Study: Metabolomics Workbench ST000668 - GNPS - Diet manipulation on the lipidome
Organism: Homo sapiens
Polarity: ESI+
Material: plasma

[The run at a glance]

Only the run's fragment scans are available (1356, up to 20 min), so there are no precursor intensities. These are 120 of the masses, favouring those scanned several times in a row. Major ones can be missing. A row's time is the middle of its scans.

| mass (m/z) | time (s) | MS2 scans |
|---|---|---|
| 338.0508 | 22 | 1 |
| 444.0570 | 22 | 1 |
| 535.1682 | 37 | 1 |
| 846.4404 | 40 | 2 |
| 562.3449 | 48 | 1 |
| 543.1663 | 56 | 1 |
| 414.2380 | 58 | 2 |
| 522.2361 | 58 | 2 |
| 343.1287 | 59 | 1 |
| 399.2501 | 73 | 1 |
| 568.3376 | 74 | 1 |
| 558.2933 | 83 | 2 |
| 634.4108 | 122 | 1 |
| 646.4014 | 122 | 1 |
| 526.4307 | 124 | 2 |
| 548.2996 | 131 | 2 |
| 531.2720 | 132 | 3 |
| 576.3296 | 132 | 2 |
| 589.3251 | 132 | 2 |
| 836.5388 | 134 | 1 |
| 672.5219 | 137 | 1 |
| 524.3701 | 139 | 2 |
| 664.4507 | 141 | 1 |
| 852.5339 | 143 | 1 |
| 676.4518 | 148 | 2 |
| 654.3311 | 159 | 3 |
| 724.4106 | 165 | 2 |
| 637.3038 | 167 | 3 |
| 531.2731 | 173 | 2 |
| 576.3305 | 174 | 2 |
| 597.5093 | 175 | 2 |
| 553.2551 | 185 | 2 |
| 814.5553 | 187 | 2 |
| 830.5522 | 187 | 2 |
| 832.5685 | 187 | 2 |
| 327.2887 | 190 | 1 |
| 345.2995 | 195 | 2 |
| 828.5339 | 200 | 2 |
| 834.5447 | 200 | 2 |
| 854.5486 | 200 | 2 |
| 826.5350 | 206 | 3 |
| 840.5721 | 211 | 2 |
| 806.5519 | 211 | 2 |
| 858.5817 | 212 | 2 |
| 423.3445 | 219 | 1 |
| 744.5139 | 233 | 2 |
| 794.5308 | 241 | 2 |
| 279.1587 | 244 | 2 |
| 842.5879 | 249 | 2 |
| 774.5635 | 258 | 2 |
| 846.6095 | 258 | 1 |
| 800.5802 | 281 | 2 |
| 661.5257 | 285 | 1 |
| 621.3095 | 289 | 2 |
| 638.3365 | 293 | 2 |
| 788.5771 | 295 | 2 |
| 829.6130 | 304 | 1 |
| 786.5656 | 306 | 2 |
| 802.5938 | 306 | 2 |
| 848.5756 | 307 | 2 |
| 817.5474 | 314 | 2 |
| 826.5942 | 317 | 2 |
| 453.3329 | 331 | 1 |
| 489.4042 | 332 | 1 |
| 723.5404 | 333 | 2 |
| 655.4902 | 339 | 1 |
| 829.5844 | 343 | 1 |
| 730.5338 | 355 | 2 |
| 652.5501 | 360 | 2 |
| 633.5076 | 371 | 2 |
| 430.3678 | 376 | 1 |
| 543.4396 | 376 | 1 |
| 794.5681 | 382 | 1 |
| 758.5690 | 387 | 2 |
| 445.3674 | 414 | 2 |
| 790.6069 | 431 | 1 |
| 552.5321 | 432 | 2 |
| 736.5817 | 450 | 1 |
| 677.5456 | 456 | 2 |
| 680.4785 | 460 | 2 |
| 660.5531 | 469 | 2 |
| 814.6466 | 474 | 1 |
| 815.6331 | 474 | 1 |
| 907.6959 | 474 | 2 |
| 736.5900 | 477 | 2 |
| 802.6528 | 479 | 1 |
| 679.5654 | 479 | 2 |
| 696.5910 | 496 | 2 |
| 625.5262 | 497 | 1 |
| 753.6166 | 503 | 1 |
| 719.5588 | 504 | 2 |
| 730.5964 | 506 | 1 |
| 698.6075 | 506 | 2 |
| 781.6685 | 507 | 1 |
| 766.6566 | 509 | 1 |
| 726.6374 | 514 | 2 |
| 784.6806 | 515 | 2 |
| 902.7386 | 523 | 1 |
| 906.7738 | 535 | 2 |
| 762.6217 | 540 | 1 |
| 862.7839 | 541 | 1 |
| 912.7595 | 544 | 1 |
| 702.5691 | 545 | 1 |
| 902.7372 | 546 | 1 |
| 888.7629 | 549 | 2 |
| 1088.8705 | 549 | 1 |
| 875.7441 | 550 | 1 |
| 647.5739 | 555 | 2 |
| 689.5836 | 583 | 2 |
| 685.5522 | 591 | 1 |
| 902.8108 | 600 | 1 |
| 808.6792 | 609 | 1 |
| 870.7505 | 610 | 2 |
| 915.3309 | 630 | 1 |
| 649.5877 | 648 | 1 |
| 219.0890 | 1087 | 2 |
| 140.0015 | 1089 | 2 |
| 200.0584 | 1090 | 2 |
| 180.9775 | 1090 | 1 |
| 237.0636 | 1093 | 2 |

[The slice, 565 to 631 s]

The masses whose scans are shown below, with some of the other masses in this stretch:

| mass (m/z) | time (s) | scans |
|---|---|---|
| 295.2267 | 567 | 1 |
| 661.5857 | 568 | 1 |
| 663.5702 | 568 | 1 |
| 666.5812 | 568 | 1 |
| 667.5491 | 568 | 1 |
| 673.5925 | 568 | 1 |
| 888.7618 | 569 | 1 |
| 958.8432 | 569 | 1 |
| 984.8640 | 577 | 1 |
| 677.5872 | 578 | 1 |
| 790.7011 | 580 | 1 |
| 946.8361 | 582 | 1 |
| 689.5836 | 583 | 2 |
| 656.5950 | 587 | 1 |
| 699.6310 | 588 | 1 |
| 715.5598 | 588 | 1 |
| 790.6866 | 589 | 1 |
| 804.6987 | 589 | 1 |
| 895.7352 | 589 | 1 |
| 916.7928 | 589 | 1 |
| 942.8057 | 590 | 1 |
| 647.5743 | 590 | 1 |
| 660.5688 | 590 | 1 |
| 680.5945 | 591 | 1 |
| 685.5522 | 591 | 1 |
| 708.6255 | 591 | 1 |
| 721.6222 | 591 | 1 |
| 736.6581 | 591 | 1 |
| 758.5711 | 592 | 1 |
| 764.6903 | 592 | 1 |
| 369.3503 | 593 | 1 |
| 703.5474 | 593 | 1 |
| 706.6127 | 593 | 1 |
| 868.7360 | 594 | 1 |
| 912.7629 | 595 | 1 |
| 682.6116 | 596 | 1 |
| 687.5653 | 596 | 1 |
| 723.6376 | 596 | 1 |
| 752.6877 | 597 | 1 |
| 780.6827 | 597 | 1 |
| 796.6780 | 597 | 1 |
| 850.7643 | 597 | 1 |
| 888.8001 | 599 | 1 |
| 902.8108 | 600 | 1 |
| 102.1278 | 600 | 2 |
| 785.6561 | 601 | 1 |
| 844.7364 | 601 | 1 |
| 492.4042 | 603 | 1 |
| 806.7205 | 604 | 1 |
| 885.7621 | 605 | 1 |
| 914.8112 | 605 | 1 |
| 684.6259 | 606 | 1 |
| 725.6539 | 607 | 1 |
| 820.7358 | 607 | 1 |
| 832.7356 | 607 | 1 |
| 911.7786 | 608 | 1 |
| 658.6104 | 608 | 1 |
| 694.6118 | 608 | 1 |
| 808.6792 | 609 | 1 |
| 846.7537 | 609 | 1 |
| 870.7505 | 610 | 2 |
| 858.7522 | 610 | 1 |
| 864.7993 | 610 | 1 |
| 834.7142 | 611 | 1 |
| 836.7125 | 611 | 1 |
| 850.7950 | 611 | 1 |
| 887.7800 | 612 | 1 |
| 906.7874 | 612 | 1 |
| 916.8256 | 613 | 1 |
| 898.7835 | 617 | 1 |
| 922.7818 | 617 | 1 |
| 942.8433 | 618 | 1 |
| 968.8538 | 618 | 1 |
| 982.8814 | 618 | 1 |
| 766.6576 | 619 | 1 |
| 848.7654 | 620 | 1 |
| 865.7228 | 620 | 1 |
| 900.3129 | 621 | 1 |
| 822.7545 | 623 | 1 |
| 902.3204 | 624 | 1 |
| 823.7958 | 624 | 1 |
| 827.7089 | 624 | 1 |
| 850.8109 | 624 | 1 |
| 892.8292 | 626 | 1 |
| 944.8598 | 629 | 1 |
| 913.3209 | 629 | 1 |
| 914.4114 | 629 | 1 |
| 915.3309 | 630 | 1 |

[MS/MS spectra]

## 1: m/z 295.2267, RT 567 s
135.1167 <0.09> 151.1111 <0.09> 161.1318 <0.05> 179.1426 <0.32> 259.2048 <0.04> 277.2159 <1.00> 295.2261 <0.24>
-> Lipid FA 18:3;O (C18H30O3, [M+H]+), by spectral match. Compound class: fatty acid.
Assigned peaks:
  135.1167 C10H15+
  151.1111 C10H15O+
  161.1318 C12H17+
  179.1426 C12H19O+
  259.2048 C18H27O+ (loss of 2 H2O)
  277.2159 C18H29O2+ (loss of H2O)
  295.2261 precursor

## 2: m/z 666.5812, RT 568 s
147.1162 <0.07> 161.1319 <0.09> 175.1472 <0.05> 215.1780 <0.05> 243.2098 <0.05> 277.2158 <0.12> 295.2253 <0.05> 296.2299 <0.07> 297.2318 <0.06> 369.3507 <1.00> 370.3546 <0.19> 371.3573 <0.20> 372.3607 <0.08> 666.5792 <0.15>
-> Ion C44H76NO3+, likely [M+NH4]+ of C44H72O3; structure open. Confidence 0.85. Likely class: Steroids and steroid derivatives.
Assigned peaks:
  147.1162 C11H15+
  161.1319 C12H17+
  175.1472 C13H19+
  215.1780 C16H23+
  243.2098 C18H27+
  277.2158 C18H29O2+
  295.2253 C18H31O3+
  369.3507 C27H45+
  666.5792 precursor
Ranked candidates for C44H72O3 [M+NH4]+:
  CCCCCc1ccc(CCCCCCCC(=O)OC2CCC3(C)C(=CCC4C3CCC3(C)C(C(C)CCCC(C)C)CCC43)C2)o1, p=7%
  CCCCCCCc1cc(C)c(CCCCC(=O)OC2CCC3(C)C(=CCC4C3CCC3(C)C(C(C)CCCC(C)C)CCC43)C2)o1, p=7%
  CCCc1cc(C)c(CCCCCCCCC(=O)OC2CCC3(C)C(=CCC4C3CCC3(C)C(C(C)CCCC(C)C)CCC43)C2)o1, p=5%
  other, p=81%

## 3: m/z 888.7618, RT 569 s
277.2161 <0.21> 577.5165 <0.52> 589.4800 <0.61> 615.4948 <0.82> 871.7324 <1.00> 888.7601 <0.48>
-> Ion C55H102NO7+, likely [M+NH4]+ of C55H98O7; structure open. Confidence 0.99.
Assigned peaks:
  277.2161 C18H29O2+
  577.5165 C37H69O4+
  589.4800 C37H65O5+
  615.4948 C39H67O5+
  871.7324 C55H99O7+ (loss of NH3)
  888.7601 precursor

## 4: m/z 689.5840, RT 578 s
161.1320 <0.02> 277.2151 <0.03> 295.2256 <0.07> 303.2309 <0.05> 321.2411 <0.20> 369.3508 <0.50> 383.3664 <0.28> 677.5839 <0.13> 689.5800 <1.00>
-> Formula candidates: C47H77O3+, score 0.79. The first would be C47H76O3 as [M+H]+. If C47H77O3+: assigned product ions: 383.3664 C28H47+, 369.3508 C27H45+, 321.2411 C20H33O3+, 303.2309 C20H31O2+, 295.2256 C18H31O3+, 277.2151 C18H29O2+, 161.1320 C12H17+.

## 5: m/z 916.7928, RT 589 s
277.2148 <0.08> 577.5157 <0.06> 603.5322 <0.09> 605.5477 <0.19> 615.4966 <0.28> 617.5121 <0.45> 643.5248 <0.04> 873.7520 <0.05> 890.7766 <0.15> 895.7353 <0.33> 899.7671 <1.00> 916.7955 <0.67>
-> Tentative composition C57H106NO7+.
Assigned peaks:
  277.2148 C18H29O2+
  577.5157 C37H69O4+
  603.5322 C39H71O4+
  605.5477 C39H73O4+
  615.4966 C39H67O5+
  617.5121 C39H69O5+
  643.5248 C41H71O5+
  873.7520 C55H101O7+ (loss of C2H5N)
  890.7766 C55H104NO7+ (loss of C2H2)
  899.7671 C57H103O7+ (loss of NH3)
  916.7955 precursor

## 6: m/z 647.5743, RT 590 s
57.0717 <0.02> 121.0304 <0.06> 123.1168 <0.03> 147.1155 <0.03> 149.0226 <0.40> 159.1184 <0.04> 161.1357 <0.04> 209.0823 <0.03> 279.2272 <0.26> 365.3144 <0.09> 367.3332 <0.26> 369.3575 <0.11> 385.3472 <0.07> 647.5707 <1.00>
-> Tentative composition C45H75O2+.

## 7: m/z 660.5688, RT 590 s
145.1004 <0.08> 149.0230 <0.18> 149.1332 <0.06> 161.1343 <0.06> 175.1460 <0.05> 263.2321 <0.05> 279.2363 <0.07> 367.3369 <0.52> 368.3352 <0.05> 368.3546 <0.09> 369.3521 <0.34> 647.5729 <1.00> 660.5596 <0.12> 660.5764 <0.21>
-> Fragments with one fitting formula: 149.1332 C11H17+, 145.1004 C11H13+.

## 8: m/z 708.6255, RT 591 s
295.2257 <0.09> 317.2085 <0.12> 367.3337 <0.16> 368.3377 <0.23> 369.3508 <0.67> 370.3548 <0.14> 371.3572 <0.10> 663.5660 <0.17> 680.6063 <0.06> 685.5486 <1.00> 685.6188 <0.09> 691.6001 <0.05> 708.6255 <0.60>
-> Ion C47H82NO3+, likely [M+NH4]+ of C47H78O3; structure open.

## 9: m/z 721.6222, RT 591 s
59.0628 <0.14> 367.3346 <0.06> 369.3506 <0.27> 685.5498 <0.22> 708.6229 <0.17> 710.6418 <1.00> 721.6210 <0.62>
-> Composition C47H81N2O3+; not identified further. Another ion of the same compound would help confirm this. Some main peaks are unassigned, so the spectrum may be mixed.

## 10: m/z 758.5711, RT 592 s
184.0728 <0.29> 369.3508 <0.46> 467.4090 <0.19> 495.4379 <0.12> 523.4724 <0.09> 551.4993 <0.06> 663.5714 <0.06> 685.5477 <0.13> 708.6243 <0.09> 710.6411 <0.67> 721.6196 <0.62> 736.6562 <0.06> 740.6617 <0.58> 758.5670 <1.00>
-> Tentative composition C42H81NO8P+. A better scan would help confirm this.

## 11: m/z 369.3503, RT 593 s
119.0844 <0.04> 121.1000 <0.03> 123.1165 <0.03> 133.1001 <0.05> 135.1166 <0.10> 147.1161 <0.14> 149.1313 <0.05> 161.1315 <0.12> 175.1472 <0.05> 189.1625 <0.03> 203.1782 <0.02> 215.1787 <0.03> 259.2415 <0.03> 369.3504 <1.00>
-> Composition C27H45+; not identified further. Confidence 1.00. Likely class: Steroids and steroid derivatives. Possibly formed in the source.
Assigned peaks:
  119.0844 C9H11+
  121.1000 C9H13+
  123.1165 C9H15+
  133.1001 C10H13+
  135.1166 C10H15+
  147.1161 C11H15+
  149.1313 C11H17+
  161.1315 C12H17+
  175.1472 C13H19+
  189.1625 C14H21+
  203.1782 C15H23+
  215.1787 C16H23+
  259.2415 C19H31+
  369.3504 precursor

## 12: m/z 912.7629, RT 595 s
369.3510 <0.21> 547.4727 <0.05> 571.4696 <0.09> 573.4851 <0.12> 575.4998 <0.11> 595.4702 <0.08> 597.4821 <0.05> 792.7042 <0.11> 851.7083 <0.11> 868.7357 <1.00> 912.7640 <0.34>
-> Tentative composition C57H102NO7+. A better scan would help confirm this. Confidence 0.77.
Assigned peaks:
  369.3510 C27H45+
  547.4727 C35H63O4+
  571.4696 C37H63O4+
  573.4851 C37H65O4+
  575.4998 C37H67O4+
  595.4702 C39H63O4+
  851.7083 C55H95O6+ (loss of C2H7NO)
  868.7357 C55H98NO6+ (loss of C2H4O)
  912.7640 precursor

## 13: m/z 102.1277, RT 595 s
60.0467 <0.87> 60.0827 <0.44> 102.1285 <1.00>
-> Tentative composition C6H16N+. Some main peaks are unassigned, so the spectrum may be mixed.

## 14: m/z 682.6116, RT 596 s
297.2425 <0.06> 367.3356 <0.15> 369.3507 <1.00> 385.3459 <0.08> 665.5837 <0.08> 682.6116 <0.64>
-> [M+NH4]+ of CE 18:2;O, C45H76O3. Confidence 0.94.
Assigned peaks:
  297.2425 C18H33O3+
  367.3356 C27H43+
  369.3507 C27H45+
  385.3459 C27H45O+
  665.5837 C45H77O3+ (loss of NH3)
  682.6116 precursor

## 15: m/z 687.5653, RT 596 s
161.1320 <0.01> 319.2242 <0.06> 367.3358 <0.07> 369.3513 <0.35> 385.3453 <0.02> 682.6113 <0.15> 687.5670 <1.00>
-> Appears at about the same time as scan 14, and the two masses fit one molecule, C45H76O3, as [M+NH4]+ there and [M+Na]+ here. Probably CE 18:2;O, C45H76O3, as [M+Na]+. Another ion of the same compound would help confirm this. Confidence 0.77.
Assigned peaks:
  161.1320 C12H17+
  319.2242 C18H32NaO3+
  367.3358 C27H43+
  369.3513 C27H45+
  687.5670 precursor

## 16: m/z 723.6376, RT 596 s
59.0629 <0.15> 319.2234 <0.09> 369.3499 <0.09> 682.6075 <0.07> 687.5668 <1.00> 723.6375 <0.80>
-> Tentative composition C47H83N2O3+. Another ion of the same compound would help confirm this. Some main peaks are unassigned, so the spectrum may be mixed.

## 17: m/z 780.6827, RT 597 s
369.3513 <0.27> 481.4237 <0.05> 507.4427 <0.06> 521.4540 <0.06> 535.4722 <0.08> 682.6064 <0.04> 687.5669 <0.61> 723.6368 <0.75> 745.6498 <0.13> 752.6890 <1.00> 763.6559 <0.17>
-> Precursor loses NH3 to 763.6559, CO to 752.6890, H2O + NH3 to 745.6498.

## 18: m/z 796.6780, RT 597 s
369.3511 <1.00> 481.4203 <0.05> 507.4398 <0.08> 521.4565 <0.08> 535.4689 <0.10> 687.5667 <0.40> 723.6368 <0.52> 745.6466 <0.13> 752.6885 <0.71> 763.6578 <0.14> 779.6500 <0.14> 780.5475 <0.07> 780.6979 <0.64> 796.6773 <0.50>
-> Precursor loses NH3 to 779.6500, CO2 to 752.6885.

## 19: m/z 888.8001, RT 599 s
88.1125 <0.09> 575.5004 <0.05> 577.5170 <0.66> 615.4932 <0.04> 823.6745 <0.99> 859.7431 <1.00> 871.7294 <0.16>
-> Composition C56H106NO6+; not identified further. Some main peaks are unassigned, so the spectrum may be mixed.

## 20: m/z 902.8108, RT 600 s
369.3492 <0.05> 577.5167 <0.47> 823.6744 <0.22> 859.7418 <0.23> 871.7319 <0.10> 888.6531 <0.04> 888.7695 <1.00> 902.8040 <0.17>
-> Composition C57H108NO6+; not identified further. A better scan would help confirm this. Some main peaks are unassigned, so the spectrum may be mixed.

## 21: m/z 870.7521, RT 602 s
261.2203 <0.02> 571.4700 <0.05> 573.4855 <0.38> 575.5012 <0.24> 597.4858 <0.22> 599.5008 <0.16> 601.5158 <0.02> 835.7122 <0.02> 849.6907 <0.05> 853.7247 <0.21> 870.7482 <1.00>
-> [M+NH4]+ of TG 52:5, C55H96O6 (rule-based lipid annotation).
Assigned peaks:
  261.2203 C18H29O+
  571.4700 C37H63O4+
  573.4855 C37H65O4+
  575.5012 C37H67O4+
  597.4858 C39H65O4+
  599.5008 C39H67O4+
  601.5158 C39H69O4+
  835.7122 C55H95O5+ (loss of H2O + NH3)
  853.7247 C55H97O6+ (loss of NH3)
  870.7482 precursor

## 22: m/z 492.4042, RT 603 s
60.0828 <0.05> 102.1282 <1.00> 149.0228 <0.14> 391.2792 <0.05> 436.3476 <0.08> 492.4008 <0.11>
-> Tentative composition C30H54NO4+. A better scan would help confirm this. Confidence 0.73.
Assigned peaks:
  102.1282 C6H16N+
  149.0228 C8H5O3+
  492.4008 precursor

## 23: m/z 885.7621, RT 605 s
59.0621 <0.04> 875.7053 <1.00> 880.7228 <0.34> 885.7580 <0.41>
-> Composition C55H101N2O6+; not identified further. Another ion of the same compound would help confirm this. Some main peaks are unassigned, so the spectrum may be mixed.

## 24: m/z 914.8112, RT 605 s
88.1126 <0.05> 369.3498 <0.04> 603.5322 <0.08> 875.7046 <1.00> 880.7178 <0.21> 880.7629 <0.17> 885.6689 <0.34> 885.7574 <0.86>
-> Tentative composition C58H108NO6+. Some main peaks are unassigned, so the spectrum may be mixed.

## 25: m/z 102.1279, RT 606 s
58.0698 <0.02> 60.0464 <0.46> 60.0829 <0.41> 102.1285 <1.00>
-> Tentative composition C6H16N+.

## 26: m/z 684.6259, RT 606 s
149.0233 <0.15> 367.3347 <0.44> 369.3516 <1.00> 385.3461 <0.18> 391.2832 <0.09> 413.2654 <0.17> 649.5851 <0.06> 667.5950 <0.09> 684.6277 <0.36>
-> Probably CE 18:1;O, C45H78O3, as [M+NH4]+. Confidence 0.89.
Assigned peaks:
  149.0233 C8H5O3+
  367.3347 C27H43+
  369.3516 C27H45+
  385.3461 C27H45O+
  684.6277 precursor

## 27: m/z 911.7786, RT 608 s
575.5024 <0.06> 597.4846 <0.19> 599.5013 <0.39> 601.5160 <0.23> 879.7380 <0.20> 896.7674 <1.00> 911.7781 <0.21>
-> Tentative composition C57H103N2O6+. Another ion of the same compound would help confirm this.

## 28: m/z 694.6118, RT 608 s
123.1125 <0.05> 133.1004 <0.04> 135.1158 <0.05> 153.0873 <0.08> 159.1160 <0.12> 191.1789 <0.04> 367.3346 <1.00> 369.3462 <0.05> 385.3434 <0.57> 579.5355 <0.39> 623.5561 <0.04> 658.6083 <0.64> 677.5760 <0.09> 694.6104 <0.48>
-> Fragments with one fitting formula: 159.1160 C12H15+, 135.1158 C10H15+.

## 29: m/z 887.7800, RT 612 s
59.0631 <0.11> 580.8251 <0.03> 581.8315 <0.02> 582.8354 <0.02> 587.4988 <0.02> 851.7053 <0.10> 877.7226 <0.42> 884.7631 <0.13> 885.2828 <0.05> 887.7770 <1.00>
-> Tentative composition C55H103N2O6+. Another ion of the same compound would help confirm this.

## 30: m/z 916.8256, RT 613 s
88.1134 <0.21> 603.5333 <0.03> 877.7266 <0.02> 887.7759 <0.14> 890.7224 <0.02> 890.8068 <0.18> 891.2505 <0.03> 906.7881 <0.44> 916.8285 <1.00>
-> Tentative composition C58H110NO6+. A better scan would help confirm this.

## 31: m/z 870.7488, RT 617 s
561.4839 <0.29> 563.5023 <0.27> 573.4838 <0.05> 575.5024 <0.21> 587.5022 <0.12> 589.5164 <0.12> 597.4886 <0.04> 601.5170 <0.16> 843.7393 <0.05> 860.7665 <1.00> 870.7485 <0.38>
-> Composition C53H101NNaO6+; not identified further. Another ion of the same compound would help confirm this. Confidence 0.94.
Assigned peaks:
  843.7393 C52H100NaO6+ (loss of HCN)
  870.7485 precursor

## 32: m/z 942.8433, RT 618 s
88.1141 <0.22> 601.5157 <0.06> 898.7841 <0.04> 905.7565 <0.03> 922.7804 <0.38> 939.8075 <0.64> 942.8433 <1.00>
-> Tentative composition C60H112NO6+. Some main peaks are unassigned, so the spectrum may be mixed.

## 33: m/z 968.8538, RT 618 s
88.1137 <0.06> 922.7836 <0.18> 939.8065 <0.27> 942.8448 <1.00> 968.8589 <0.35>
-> Tentative composition C62H112NO6+. What was isolated is the M+2 isotope of that ion.

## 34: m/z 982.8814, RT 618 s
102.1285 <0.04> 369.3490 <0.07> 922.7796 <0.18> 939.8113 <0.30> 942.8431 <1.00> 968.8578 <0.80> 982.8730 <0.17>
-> Tentative composition C63H116NO6+. A better scan would help confirm this. Confidence 0.76.
Assigned peaks:
  369.3490 C27H45+
  942.8431 C60H112NO6+ (loss of C3H4)
  968.8578 C62H114NO6+ (loss of CH2)
  982.8730 precursor

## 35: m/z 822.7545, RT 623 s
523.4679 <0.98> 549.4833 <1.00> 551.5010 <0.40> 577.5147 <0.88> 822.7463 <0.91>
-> Level 3: TG 48:1 | C51H96O6 | [M+NH4]+.
Assigned peaks:
  551.5010 C35H67O4+
  577.5147 C37H69O4+
  822.7463 precursor

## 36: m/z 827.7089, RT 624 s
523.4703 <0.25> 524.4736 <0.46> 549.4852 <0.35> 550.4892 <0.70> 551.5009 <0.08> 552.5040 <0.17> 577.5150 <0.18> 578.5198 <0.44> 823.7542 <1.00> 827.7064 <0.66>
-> Comes out with scan 35, and the two masses fit one molecule, C51H96O6, as [M+NH4]+ there and [M+Na]+ here. That would make the ion C51H96NaO6+.

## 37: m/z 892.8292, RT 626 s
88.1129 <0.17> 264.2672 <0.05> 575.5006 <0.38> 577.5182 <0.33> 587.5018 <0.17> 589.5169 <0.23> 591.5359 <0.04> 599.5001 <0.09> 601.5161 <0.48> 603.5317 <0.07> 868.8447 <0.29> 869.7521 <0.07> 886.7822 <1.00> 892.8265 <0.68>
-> Tentative composition C56H110NO6+. A better scan would help confirm this. Some main peaks are unassigned, so the spectrum may be mixed.

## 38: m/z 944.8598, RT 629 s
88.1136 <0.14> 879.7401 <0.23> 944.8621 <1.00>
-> Composition C60H114NO6+; not identified further. A better scan would help confirm this.

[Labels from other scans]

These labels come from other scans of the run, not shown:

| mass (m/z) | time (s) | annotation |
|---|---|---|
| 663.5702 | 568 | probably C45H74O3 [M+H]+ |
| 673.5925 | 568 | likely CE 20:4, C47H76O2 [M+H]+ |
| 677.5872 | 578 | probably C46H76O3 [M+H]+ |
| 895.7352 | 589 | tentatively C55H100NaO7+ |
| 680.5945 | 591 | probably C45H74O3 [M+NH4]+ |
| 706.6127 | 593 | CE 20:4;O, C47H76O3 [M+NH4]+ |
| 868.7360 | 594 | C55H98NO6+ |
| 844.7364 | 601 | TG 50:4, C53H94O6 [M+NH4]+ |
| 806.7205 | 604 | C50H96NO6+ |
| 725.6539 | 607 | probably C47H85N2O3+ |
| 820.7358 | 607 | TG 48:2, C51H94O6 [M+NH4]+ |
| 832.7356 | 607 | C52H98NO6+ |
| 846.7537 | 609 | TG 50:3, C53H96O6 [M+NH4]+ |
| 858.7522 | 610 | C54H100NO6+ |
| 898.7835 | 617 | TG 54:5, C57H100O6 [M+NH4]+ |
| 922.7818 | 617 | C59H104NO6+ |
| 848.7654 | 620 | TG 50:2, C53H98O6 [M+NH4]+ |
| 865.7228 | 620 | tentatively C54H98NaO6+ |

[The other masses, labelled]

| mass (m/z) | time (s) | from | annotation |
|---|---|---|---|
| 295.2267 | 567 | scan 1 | putatively FA 18:3;O, C18H30O3 [M+H]+ |
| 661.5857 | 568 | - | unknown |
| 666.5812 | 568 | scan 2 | probably C44H72O3 [M+NH4]+ |
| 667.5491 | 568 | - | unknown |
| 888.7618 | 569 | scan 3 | probably C55H98O7 [M+NH4]+ |
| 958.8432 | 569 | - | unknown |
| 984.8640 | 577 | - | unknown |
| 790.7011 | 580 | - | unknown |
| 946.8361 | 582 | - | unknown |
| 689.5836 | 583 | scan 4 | unknown |
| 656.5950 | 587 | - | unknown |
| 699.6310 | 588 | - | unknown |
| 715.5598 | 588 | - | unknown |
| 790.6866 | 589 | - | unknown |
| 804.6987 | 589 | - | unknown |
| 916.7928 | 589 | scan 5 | tentatively C57H106NO7+ |
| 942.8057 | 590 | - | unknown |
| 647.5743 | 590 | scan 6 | tentatively C45H75O2+ |
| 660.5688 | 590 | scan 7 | unknown |
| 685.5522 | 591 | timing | probably [M+Na]+ of the molecule that gives 680.5945 (C45H74O3) |
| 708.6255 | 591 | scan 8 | probably C47H78O3 [M+NH4]+ |
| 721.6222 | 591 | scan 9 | probably C47H81N2O3+ (the spectrum may be mixed) |
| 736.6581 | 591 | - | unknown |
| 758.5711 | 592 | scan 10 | tentatively C42H81NO8P+ |
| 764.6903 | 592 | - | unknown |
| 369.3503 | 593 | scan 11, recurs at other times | C27H45+ (perhaps background, or a peak's tail) |
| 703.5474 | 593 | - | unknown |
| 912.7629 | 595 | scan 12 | tentatively C57H102NO7+ |
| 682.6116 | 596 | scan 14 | CE 18:2;O, C45H76O3 [M+NH4]+ |
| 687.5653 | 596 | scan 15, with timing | probably [M+Na]+ of the molecule that gives 682.6116 (CE 18:2;O) |
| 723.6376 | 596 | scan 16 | tentatively C47H83N2O3+ (the spectrum may be mixed) |
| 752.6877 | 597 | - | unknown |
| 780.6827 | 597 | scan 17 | unknown |
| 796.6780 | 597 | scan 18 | unknown |
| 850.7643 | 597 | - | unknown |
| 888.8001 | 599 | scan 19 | probably C56H106NO6+ (the spectrum may be mixed) |
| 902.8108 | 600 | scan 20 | probably C57H108NO6+ (the spectrum may be mixed) |
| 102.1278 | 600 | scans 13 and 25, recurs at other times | tentatively C6H16N+ (the spectrum may be mixed) (perhaps background, or a peak's tail) |
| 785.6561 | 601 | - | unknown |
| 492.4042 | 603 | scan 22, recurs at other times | tentatively C30H54NO4+ (perhaps background, or a peak's tail) |
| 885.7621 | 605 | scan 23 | probably C55H101N2O6+ (the spectrum may be mixed) |
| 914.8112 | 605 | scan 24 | tentatively C58H108NO6+ (the spectrum may be mixed) |
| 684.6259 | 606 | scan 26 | likely CE 18:1;O, C45H78O3 [M+NH4]+ |
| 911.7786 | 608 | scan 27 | tentatively C57H103N2O6+ |
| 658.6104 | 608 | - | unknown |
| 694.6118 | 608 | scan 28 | unknown |
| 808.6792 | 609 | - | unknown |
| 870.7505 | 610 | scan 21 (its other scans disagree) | TG 52:5, C55H96O6 [M+NH4]+ |
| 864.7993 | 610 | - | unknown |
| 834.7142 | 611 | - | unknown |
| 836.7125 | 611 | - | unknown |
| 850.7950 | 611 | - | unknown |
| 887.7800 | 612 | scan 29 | tentatively C55H103N2O6+ |
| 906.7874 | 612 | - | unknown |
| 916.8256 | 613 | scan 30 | tentatively C58H110NO6+ |
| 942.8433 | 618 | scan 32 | tentatively C60H112NO6+ (the spectrum may be mixed) |
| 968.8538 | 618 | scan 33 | perhaps an isotope peak of C62H112NO6+ |
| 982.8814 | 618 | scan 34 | tentatively C63H116NO6+ |
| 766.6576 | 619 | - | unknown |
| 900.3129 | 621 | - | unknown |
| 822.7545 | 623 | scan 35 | TG 48:1, C51H96O6 [M+NH4]+ |
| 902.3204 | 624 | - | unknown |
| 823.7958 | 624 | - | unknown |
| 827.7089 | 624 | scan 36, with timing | probably [M+Na]+ of the molecule that gives 822.7545 (TG 48:1) |
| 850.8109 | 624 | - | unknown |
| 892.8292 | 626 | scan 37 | tentatively C56H110NO6+ (the spectrum may be mixed) |
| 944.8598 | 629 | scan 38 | probably C60H114NO6+ |
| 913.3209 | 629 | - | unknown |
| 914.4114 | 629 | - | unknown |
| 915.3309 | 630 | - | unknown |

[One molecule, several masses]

- At 591 s, 2 masses probably come from one molecule, C45H74O3: 680.5945 [M+NH4]+ and 685.5522 [M+Na]+.
- At 596 s, 2 masses probably come from one molecule, CE 18:2;O (C45H76O3): 682.6116 [M+NH4]+ and 687.5653 [M+Na]+.
- At 623 s, 2 masses probably come from one molecule, TG 48:1 (C51H96O6): 822.7545 [M+NH4]+ and 827.7089 [M+Na]+.